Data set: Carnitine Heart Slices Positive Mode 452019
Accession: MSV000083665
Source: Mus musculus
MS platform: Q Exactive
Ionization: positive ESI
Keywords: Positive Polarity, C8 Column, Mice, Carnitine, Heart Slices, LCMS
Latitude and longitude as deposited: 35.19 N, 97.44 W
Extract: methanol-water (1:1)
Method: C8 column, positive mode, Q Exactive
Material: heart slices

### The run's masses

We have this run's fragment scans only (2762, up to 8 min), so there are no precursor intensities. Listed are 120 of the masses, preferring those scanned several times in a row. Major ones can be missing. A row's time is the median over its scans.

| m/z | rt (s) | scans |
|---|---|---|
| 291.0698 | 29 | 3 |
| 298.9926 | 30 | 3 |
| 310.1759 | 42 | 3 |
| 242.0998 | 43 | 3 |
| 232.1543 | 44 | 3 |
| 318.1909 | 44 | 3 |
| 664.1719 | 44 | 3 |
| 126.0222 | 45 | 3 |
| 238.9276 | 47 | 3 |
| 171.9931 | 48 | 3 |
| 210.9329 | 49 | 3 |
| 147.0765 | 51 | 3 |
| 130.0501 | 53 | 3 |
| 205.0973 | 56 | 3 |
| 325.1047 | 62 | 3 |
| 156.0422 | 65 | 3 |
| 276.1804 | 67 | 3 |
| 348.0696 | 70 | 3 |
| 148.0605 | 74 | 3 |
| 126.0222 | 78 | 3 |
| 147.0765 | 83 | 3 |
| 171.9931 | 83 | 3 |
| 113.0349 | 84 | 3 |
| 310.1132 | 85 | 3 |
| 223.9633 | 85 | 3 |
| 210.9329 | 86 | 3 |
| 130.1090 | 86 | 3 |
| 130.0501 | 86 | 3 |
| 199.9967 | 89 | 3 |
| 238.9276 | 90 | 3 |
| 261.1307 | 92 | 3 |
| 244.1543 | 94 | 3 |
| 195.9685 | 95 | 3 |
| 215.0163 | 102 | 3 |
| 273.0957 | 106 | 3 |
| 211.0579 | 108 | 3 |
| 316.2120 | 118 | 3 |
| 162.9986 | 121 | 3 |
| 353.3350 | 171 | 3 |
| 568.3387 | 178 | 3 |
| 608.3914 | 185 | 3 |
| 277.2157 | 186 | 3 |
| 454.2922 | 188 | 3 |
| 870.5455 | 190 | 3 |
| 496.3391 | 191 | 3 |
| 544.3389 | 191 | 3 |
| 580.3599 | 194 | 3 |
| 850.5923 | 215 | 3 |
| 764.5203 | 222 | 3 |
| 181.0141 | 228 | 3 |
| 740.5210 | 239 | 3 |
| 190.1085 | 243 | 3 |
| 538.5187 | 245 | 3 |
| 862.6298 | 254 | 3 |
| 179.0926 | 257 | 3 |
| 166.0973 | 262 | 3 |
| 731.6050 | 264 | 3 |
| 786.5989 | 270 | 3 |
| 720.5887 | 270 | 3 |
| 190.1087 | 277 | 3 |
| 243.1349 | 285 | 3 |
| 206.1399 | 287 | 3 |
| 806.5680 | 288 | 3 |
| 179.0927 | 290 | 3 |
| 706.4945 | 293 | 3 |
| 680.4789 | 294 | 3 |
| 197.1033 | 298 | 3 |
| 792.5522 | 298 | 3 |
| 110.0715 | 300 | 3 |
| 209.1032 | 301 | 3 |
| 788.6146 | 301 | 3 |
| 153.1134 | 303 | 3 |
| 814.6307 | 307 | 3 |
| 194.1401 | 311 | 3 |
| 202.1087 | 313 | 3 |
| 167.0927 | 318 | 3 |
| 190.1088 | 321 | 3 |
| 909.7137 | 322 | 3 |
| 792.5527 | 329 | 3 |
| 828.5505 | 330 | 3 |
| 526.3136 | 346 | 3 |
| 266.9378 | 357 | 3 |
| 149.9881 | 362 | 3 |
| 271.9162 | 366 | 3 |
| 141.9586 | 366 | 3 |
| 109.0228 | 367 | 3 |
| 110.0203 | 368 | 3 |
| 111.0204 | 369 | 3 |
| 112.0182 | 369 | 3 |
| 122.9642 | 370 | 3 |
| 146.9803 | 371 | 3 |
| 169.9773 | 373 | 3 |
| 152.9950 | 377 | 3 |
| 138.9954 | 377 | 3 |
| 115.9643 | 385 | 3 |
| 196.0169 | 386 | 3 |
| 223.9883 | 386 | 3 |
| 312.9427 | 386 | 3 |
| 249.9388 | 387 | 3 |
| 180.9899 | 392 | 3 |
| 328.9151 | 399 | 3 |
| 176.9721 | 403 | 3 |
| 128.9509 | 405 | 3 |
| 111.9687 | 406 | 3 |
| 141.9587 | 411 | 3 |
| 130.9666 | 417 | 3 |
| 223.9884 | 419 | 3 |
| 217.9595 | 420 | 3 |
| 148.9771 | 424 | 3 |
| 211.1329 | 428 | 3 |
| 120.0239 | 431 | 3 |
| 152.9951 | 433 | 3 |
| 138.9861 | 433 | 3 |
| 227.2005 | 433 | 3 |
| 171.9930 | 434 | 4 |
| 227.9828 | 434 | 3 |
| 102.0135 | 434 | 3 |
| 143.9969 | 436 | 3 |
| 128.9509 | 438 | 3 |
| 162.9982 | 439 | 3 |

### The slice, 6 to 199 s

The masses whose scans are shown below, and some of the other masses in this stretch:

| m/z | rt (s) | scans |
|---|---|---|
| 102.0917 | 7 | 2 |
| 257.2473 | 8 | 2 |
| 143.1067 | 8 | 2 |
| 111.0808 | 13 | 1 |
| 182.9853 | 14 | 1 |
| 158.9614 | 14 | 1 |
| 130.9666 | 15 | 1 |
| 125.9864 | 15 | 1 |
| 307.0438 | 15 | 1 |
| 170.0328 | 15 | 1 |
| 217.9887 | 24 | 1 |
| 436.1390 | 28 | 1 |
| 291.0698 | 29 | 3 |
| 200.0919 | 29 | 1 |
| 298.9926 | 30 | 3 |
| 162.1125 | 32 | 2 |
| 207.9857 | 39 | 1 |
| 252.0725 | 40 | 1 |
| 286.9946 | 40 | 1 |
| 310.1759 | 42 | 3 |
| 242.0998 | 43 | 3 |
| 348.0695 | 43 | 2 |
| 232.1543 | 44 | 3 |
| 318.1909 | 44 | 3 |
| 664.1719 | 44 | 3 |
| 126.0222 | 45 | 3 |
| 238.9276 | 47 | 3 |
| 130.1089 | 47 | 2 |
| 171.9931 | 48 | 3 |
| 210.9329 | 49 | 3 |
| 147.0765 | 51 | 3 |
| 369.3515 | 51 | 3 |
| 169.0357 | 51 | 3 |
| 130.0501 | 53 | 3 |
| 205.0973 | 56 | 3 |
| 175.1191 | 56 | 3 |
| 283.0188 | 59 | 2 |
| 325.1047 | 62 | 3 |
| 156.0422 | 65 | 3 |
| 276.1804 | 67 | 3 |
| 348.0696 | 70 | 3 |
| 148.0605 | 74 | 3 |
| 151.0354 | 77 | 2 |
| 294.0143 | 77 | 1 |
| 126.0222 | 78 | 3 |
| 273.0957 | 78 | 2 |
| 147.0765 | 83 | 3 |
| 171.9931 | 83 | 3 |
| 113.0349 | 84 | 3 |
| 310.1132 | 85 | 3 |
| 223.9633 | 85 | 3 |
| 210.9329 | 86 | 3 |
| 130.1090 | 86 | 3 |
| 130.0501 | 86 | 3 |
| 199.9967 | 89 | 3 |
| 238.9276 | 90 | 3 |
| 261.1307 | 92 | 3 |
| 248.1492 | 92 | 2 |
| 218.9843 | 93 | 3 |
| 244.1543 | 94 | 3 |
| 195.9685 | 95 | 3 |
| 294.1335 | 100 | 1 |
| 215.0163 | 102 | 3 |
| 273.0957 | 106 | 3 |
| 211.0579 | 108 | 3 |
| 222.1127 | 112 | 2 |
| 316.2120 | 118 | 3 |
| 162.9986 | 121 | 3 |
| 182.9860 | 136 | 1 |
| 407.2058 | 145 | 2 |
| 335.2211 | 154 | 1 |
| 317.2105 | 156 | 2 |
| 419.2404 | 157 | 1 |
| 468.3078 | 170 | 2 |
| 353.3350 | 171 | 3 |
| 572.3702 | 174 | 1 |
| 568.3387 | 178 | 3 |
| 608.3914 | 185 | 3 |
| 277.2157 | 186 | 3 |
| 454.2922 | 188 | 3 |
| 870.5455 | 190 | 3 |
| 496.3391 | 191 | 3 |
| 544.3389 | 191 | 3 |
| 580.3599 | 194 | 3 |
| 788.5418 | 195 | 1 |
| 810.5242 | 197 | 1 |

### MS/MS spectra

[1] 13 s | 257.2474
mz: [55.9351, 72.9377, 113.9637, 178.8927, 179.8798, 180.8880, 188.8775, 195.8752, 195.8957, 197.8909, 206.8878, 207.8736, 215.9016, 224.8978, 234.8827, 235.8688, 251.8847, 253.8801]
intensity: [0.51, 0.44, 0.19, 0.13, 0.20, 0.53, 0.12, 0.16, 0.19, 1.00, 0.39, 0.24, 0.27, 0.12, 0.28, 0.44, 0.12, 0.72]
Reads as inorganic or metal-containing ion. (p = 0.80)

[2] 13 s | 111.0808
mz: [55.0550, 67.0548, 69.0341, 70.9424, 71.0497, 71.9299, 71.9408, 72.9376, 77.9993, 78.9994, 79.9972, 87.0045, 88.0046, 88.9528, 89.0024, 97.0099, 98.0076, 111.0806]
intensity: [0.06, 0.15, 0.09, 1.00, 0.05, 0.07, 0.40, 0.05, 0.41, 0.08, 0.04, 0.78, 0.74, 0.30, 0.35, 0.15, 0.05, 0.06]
Best ion formula, uncertain: C7H11O+. A better scan would help confirm this. Much of the strong signal is not assigned to this ion.

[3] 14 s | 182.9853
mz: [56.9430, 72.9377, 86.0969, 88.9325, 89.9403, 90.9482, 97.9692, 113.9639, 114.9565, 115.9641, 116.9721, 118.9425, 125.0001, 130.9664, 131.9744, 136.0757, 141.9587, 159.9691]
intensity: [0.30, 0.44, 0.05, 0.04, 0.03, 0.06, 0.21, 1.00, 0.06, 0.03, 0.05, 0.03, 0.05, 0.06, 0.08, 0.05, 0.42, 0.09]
Reads as inorganic or metal-containing ion. (p = 0.80)

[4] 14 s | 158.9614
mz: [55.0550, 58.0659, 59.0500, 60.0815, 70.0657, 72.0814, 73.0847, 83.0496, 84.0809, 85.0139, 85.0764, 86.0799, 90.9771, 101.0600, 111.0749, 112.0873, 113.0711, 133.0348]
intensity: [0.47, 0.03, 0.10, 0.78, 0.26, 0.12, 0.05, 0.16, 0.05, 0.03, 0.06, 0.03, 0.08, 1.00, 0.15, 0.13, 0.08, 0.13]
Reads as salt cluster ion. A better scan would help confirm this. (p = 0.78)

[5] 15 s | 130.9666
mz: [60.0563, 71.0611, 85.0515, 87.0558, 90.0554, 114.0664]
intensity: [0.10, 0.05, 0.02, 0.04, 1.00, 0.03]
Likely iron adduct ion: FeC2H5NO2+. A better scan would help confirm this. (p = 0.95)

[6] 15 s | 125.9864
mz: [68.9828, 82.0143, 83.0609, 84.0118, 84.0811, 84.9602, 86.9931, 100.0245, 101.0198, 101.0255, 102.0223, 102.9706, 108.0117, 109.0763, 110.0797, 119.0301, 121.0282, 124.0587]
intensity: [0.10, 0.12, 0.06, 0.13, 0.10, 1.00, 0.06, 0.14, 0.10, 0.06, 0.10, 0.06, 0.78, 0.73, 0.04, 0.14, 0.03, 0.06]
No annotation.

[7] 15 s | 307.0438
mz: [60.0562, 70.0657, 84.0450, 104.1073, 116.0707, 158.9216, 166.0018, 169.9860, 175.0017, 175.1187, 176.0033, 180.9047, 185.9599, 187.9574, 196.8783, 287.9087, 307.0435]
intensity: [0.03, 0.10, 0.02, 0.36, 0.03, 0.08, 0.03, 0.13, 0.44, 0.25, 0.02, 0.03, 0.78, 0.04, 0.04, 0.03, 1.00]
Best ion formula, uncertain: C10H12KN4O5+. This ion alone may not settle the call.

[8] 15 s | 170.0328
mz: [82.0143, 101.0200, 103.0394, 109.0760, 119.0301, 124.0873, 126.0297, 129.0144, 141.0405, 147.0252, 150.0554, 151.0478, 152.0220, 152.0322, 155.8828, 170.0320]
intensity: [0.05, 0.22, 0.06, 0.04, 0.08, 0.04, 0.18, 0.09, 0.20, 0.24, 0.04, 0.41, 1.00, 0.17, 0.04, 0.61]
Best ion formula, uncertain: C4H9KN3O2+. This ion alone may not settle the call.

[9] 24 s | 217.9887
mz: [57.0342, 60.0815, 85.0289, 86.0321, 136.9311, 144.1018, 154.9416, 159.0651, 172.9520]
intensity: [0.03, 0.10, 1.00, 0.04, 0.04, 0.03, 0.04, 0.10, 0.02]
No confident match or formula.

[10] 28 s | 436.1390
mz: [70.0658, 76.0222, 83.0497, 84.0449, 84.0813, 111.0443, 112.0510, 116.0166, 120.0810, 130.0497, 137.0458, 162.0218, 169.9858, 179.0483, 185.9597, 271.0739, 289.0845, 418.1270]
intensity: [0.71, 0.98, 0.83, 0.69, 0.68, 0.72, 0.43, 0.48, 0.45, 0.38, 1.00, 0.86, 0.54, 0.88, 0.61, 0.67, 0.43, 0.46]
Ion C16H26N3O9S+, likely [M+H]+ of C16H25N3O9S; structure open. (p = 0.91). Class: Carboxylic acids and derivatives.
Assigned peaks: 418.1270 = C16H24N3O8S+ | 289.0845 = C11H17N2O5S+ | 271.0739 = C11H15N2O4S+ | 137.0458 = C4H9O5+ | 130.0497 = C5H8NO3+ | 120.0810 = C8H10N+ | 116.0166 = C4H6NOS+ | 112.0510 = C4H6N3O+ | 111.0443 = C6H7O2+ | 84.0813 = C5H10N+ | 84.0449 = C4H6NO+ | 83.0497 = C5H7O+ | 76.0222 = C2H6NS+ | 70.0658 = C4H8N+

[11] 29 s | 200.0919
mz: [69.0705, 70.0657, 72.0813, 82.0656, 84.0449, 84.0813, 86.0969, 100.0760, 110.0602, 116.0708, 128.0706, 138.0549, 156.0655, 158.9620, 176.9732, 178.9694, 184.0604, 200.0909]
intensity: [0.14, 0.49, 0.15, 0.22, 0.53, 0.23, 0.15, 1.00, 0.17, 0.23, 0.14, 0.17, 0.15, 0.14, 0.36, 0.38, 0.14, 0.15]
Best ion formula, uncertain: C9H14NO4+. (p = 0.78).
Assigned peaks: 184.0604 = C8H10NO4+ | 156.0655 = C7H10NO3+ | 138.0549 = C7H8NO2+ | 128.0706 = C6H10NO2+ | 116.0708 = C5H10NO2+ | 110.0602 = C6H8NO+ | 100.0760 = C5H10NO+ | 86.0969 = C5H12N+ | 84.0813 = C5H10N+ | 84.0449 = C4H6NO+ | 82.0656 = C5H8N+ | 72.0813 = C4H10N+ | 70.0657 = C4H8N+ | 69.0705 = C5H9+

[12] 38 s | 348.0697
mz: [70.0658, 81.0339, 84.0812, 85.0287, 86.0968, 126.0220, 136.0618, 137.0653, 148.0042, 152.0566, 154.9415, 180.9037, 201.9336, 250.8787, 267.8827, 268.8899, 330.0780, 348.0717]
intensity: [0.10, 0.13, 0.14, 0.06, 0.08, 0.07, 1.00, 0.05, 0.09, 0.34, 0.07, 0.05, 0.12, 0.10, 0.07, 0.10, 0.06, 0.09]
[M+H]+ of C10H14N5O7P; best candidate, uncertain: adenosine 5'-monophosphate, Nc1ncnc2c1ncn2C1OC(COP(=O)(O)O)C(O)C1O. (p = 0.61).
Ranked candidates for C10H14N5O7P [M+H]+: adenosine 5'-monophosphate, Nc1ncnc2c1ncn2C1OC(COP(=O)(O)O)C(O)C1O, p=61% | 2'-Adenylic acid, Nc1ncnc2c1ncn2C1OC(CO)C(O)C1OP(=O)(O)O, p=6% | 3'-AMP, Nc1ncnc2c1ncn2C1OC(CO)C(OP(=O)(O)O)C1O, p=5% | other, p=28%
Assigned peaks: 348.0717 = precursor | 86.0968 = C5H12N+ | 85.0287 = C4H5O2+ | 84.0812 = C5H10N+ | 81.0339 = C5H5O+ | 70.0658 = C4H8N+

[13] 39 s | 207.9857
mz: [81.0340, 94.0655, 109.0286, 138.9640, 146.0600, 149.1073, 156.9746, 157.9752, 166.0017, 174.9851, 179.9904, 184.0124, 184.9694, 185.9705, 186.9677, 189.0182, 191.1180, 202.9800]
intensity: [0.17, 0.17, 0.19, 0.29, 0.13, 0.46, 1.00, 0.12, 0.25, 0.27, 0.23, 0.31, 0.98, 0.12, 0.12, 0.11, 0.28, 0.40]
Reads as inorganic or metal-containing ion. A better scan would help confirm this. (p = 0.77)

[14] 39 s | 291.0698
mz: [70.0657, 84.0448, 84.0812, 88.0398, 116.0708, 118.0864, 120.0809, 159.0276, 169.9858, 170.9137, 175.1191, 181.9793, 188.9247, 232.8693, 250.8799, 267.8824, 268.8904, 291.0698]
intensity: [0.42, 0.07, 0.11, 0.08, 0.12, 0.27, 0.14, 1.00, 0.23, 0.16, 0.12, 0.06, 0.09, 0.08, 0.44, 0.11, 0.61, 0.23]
Tentatively Inosine, O=c1nc[nH]c2c1ncn2C1OC(CO)C(O)C1O or a related isomer (C10H12N4O5, [M+Na]+).

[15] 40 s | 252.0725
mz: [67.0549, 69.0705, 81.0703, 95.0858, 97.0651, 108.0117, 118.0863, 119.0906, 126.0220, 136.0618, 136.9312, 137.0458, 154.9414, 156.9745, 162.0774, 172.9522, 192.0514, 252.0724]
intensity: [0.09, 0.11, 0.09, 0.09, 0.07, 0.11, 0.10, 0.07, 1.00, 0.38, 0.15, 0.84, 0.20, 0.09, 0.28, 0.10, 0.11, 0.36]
Best ion formula, uncertain: C9H10N5O4+. (p = 0.52).
Ranked candidates for C9H9N5O4 [M+H]+: 2-(6-aminopurin-9-yl)butanedioic acid, Nc1ncnc2c1ncn2C(CC(=O)O)C(=O)O, p=15% | 2-(9H-purin-6-ylamino)butanedioic acid, O=C(O)CC(Nc1ncnc2[nH]cnc12)C(=O)O, p=8% | other, p=77%
Assigned peaks: 252.0724 = precursor | 192.0514 = C7H6N5O2+ | 162.0774 = C7H8N5+ | 137.0458 = C5H5N4O+ | 97.0651 = C6H9O+ | 81.0703 = C6H9+ | 67.0549 = C5H7+

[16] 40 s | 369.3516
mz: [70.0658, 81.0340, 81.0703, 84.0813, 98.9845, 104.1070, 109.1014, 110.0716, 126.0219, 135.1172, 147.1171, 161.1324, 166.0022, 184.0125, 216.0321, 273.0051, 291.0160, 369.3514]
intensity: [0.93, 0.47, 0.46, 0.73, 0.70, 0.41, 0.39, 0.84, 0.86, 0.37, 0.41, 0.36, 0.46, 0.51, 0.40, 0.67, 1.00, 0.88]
By mass alone: 161.1324 C12H17+, 147.1171 C11H15+, 135.1172 C10H15+, 109.1014 C8H13+, 104.1070 C5H14NO+, 84.0813 C5H10N+, 81.0703 C6H9+, 81.0340 C5H5O+, 70.0658 C4H8N+. Often a marker: 104.1070 (choline), 84.0813 (lysine or pipecolate immonium), 70.0658 (proline immonium); isomers are possible.

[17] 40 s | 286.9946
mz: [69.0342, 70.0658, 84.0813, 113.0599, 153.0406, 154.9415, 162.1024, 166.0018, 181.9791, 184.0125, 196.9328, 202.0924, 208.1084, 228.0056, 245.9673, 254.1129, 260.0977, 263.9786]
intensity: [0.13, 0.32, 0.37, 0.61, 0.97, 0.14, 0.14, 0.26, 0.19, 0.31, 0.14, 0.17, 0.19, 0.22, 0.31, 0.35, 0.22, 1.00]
By mass alone: 84.0813 C5H10N+, 70.0658 C4H8N+, 69.0342 C4H5O+. Often a marker: 84.0813 (lysine or pipecolate immonium), 70.0658 (proline immonium); isomers are possible.

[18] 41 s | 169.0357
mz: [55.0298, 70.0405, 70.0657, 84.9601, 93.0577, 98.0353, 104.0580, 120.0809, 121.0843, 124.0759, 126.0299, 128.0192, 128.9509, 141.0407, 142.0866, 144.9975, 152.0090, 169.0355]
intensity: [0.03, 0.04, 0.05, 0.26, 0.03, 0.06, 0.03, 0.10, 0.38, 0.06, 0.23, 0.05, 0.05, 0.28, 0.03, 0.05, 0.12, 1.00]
Composition C5H5N4O3+; not identified further.

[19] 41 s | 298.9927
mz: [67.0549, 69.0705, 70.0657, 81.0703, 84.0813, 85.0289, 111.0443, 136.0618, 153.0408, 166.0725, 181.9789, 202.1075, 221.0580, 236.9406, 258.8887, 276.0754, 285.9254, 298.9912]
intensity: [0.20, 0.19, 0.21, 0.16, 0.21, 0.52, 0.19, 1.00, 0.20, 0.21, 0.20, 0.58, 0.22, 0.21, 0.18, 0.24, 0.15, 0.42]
By mass alone: 85.0289 C4H5O2+, 84.0813 C5H10N+, 81.0703 C6H9+, 70.0657 C4H8N+, 69.0705 C5H9+, 67.0549 C5H7+. Often a marker: 84.0813 (lysine or pipecolate immonium), 70.0657 (proline immonium); isomers are possible.

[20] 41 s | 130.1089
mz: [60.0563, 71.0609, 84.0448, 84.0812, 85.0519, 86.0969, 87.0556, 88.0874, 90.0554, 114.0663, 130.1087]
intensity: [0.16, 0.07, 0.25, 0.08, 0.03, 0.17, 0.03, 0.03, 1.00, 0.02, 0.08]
Best ion formula, uncertain: C4H12N5+. The call may need more than this one scan. Much of the strong signal is not assigned to this ion.

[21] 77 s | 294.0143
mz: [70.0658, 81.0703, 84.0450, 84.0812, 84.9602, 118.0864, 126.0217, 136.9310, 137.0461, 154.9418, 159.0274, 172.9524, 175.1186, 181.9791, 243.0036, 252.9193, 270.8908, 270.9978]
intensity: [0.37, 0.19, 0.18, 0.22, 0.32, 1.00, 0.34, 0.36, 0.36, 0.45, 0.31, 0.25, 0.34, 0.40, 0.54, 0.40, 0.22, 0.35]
By mass alone: 84.0812 C5H10N+, 84.0450 C4H6NO+, 81.0703 C6H9+, 70.0658 C4H8N+. Often a marker: 84.0812 (lysine or pipecolate immonium), 84.0450 (glutamate or glutamine fragment), 70.0658 (proline immonium); isomers are possible.

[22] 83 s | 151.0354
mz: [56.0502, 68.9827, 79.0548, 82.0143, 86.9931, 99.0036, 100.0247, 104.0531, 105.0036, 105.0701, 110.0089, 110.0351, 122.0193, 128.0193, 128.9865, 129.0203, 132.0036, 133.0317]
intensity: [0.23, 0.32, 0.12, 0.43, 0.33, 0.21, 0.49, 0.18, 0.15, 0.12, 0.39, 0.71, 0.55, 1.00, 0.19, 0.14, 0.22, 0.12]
By mass alone: 79.0548 C6H7+.

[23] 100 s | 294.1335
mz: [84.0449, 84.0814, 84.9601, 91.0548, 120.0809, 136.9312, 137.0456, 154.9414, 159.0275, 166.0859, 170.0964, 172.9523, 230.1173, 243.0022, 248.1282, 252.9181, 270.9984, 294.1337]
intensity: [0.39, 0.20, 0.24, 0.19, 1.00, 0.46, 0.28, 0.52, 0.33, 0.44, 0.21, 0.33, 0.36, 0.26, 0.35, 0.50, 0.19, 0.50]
Composition C15H20NO5+; not identified further. (p = 0.92).
Ranked candidates for C15H19NO5 [M+H]+: CC1(C)OCC(C(=O)NC(Cc2ccccc2)C(=O)O)O1, p=7% | COC(=O)C(Cc1ccccc1)NC(=O)C(C)CC(=O)O, p=7% | 6-[(1-carboxy-2-phenylethyl)amino]-6-oxohexanoic acid, O=C(O)CCCCC(=O)NC(Cc1ccccc1)C(=O)O (in silico), p=6% | COC(=O)CC(C)C(=O)NC(Cc1ccccc1)C(=O)O, p=6% | other, p=74%
Assigned peaks: 294.1337 = precursor | 248.1282 = C14H18NO3+ | 230.1173 = C14H16NO2+ | 170.0964 = C12H12N+ | 166.0859 = C9H12NO2+ | 137.0456 = C4H9O5+ | 120.0809 = C8H10N+ | 91.0548 = C7H7+ | 84.0814 = C5H10N+ | 84.0449 = C4H6NO+

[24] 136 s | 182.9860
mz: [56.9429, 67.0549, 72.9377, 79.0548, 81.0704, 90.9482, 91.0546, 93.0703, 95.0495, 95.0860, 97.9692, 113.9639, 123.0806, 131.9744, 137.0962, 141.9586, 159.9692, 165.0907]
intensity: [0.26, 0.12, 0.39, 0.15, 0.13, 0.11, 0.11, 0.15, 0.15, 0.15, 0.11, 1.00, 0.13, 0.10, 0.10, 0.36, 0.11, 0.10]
Likely iron adduct ion: FeC5H7N2O2+. (p = 0.92)

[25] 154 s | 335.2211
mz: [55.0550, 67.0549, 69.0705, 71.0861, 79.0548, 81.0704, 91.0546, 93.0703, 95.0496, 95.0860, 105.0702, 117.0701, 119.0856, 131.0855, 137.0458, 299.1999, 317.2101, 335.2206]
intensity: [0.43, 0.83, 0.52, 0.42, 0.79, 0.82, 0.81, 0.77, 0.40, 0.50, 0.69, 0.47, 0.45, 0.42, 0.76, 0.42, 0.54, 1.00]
Formula only (level 4): ion C20H31O4+; adduct uncertain.
Assigned peaks: 335.2206 = precursor | 299.1999 = C20H27O2+ | 131.0855 = C10H11+ | 119.0856 = C9H11+ | 117.0701 = C9H9+ | 105.0702 = C8H9+ | 95.0860 = C7H11+ | 95.0496 = C6H7O+ | 93.0703 = C7H9+ | 91.0546 = C7H7+ | 81.0704 = C6H9+ | 79.0548 = C6H7+ | 71.0861 = C5H11+ | 69.0705 = C5H9+ | 67.0549 = C5H7+ | 55.0550 = C4H7+

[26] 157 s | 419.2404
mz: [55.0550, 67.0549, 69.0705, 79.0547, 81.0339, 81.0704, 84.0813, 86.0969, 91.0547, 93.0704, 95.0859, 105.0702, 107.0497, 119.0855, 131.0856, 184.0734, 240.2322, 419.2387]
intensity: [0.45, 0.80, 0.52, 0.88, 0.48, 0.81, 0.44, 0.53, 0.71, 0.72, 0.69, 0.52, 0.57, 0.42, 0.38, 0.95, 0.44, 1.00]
By mass alone: 131.0856 C10H11+, 119.0855 C9H11+, 107.0497 C7H7O+, 105.0702 C8H9+, 95.0859 C7H11+, 93.0704 C7H9+, 91.0547 C7H7+, 86.0969 C5H12N+, 84.0813 C5H10N+, 81.0704 C6H9+, 81.0339 C5H5O+, 79.0547 C6H7+, 69.0705 C5H9+, 67.0549 C5H7+, 55.0550 C4H7+. Often a marker: 91.0547 (benzyl or tropylium), 84.0813 (lysine or pipecolate immonium); isomers are possible.

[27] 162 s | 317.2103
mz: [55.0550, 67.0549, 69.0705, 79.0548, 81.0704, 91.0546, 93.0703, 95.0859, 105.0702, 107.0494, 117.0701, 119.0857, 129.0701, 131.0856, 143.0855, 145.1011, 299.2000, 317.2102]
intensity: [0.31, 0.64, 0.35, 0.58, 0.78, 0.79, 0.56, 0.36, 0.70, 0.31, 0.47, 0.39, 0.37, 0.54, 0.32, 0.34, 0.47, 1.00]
Composition C18H30NaO3+; not identified further. This ion alone may not settle the call. (p = 0.96).
Assigned peaks: 317.2102 = precursor | 299.2000 = C18H28NaO2+ | 145.1011 = C11H13+ | 143.0855 = C11H11+ | 131.0856 = C10H11+ | 129.0701 = C10H9+ | 119.0857 = C9H11+ | 117.0701 = C9H9+ | 107.0494 = C7H7O+ | 105.0702 = C8H9+ | 95.0859 = C7H11+ | 93.0703 = C7H9+ | 91.0546 = C7H7+ | 81.0704 = C6H9+ | 79.0548 = C6H7+ | 69.0705 = C5H9+ | 67.0549 = C5H7+ | 55.0550 = C4H7+

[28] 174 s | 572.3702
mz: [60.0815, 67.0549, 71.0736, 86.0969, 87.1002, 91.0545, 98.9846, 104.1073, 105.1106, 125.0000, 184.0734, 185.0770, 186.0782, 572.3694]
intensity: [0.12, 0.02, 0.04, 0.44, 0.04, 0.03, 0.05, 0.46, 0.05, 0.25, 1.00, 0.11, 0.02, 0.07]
Composition C28H56NNaO7P+; not identified further. (p = 0.90). Class: Glycerophospholipids. This ion alone may not settle the call.
Assigned peaks: 572.3694 = precursor | 104.1073 = C5H14NO+ | 86.0969 = C5H12N+ | 60.0815 = C3H10N+

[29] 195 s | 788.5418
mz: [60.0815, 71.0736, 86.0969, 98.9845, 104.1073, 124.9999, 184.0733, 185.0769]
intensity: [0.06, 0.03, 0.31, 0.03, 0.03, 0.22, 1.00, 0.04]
Probably PS 36:2, C42H78NO10P, as [M+H]+. (p = 0.85).
Assigned peaks: 184.0733 = C5H15NO4P+ | 124.9999 = C2H6O4P+ | 86.0969 = C5H12N+ | 60.0815 = C3H10N+

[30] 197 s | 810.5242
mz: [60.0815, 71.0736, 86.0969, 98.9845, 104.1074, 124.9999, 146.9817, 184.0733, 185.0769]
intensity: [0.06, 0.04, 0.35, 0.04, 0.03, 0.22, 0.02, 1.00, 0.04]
Comes out with scan 29, and together they fit one molecule, C42H78NO10P, as [M+H]+ there and [M+Na]+ here. The ion is then C42H78NNaO10P+.
Assigned peaks: 86.0969 = C5H12N+ | 60.0815 = C3H10N+

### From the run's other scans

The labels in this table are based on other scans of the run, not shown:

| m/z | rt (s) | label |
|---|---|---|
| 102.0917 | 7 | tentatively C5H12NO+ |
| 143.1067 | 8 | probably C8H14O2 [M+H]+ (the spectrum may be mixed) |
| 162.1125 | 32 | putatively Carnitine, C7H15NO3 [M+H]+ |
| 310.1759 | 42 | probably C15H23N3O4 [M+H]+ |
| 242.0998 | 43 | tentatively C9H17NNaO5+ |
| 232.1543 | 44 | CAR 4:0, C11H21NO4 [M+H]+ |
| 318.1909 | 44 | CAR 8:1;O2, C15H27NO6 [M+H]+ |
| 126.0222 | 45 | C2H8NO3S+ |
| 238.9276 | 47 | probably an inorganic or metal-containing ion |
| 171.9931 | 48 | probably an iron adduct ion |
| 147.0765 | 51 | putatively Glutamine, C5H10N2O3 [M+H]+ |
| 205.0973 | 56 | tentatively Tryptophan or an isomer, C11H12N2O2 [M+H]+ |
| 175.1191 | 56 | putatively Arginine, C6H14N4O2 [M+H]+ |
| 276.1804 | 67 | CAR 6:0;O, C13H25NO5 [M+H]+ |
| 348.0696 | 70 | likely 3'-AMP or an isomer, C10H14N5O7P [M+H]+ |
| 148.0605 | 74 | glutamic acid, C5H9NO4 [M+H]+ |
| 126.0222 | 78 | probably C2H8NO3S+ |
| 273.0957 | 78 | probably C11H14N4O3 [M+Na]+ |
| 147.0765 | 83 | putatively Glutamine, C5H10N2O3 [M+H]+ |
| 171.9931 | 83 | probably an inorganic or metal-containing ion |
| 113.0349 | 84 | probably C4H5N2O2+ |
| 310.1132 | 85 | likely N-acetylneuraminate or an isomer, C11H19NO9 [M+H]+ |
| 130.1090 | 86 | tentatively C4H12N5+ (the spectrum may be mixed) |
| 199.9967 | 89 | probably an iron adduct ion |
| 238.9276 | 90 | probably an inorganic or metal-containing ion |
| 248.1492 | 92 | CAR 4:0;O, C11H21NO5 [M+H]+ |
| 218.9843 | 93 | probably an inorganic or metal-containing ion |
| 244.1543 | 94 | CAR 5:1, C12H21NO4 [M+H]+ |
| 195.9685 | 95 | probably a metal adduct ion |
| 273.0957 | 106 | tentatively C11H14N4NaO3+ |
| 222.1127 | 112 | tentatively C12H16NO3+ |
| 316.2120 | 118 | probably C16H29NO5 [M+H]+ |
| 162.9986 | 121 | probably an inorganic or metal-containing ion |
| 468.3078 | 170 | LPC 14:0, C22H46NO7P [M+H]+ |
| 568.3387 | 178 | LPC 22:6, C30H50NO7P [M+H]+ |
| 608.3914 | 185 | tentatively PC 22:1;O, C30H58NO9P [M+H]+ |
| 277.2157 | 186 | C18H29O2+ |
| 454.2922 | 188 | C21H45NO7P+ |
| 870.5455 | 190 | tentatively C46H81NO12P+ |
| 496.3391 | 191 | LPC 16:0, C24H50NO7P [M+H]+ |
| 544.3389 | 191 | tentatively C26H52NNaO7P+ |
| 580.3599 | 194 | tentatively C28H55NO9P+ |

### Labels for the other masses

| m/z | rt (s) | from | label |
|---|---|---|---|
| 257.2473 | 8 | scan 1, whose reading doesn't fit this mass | unlabelled |
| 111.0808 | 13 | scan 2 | tentatively C7H11O+ (the spectrum may be mixed) |
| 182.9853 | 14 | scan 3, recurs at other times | probably an inorganic or metal-containing ion (perhaps background, or a peak's tail) |
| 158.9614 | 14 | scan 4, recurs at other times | probably a salt cluster ion (perhaps background, or a peak's tail) |
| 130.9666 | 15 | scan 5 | probably an iron adduct ion |
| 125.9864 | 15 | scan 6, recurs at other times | unlabelled (perhaps background, or a peak's tail) |
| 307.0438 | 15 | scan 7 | tentatively C10H12KN4O5+ |
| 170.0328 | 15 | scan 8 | tentatively C4H9KN3O2+ |
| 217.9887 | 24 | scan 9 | unlabelled |
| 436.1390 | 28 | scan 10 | probably C16H25N3O9S [M+H]+ |
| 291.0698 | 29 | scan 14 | tentatively Inosine or an isomer, C10H12N4O5 [M+Na]+ |
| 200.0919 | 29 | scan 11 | tentatively C9H14NO4+ |
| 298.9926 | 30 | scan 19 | unlabelled |
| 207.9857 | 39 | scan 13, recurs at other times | probably an inorganic or metal-containing ion (perhaps background, or a peak's tail) |
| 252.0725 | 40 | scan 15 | tentatively C9H10N5O4+ |
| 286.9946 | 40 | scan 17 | unlabelled |
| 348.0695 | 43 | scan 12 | tentatively adenosine 5'-monophosphate, C10H14N5O7P [M+H]+ |
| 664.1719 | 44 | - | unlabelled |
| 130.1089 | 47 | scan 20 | tentatively C4H12N5+ (the spectrum may be mixed) |
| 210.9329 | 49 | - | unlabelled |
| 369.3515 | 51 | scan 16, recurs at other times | unlabelled (perhaps background, or a peak's tail) |
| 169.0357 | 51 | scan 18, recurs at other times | probably C5H5N4O3+ (perhaps background, or a peak's tail) |
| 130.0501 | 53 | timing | probably [M+H-NH3]+ of the molecule that gives 147.0765 (putatively Glutamine) |
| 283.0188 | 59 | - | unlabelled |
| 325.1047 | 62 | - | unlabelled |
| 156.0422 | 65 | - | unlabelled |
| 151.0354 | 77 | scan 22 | unlabelled |
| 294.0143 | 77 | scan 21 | unlabelled |
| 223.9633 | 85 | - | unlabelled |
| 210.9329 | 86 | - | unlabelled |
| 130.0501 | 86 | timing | probably [M+H-NH3]+ of the molecule that gives 147.0765 (putatively Glutamine) |
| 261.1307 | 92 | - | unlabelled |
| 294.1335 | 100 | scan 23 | C15H20NO5+ |
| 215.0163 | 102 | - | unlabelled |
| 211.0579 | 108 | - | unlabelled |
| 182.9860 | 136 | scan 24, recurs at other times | probably an iron adduct ion (perhaps background, or a peak's tail) |
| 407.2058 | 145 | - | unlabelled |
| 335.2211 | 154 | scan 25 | C20H31O4+ |
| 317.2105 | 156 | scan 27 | probably C18H30NaO3+ |
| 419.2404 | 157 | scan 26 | unlabelled |
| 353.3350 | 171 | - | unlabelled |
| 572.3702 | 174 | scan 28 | probably C28H56NNaO7P+ |
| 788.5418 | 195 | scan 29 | likely PS 36:2, C42H78NO10P [M+H]+ |
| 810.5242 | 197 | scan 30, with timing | probably [M+Na]+ of the molecule that gives 788.5418 (likely PS 36:2) |

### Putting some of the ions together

- At 51 s, 2 masses probably come from one molecule, putatively Glutamine (C5H10N2O3): 147.0765 [M+H]+ and 130.0501 [M+H-NH3]+.
- At 83 s, 2 masses probably come from one molecule, putatively Glutamine (C5H10N2O3): 147.0765 [M+H]+ and 130.0501 [M+H-NH3]+.
- At 195 s, 2 masses probably come from one molecule, likely PS 36:2 (C42H78NO10P): 788.5418 [M+H]+ and 810.5242 [M+Na]+.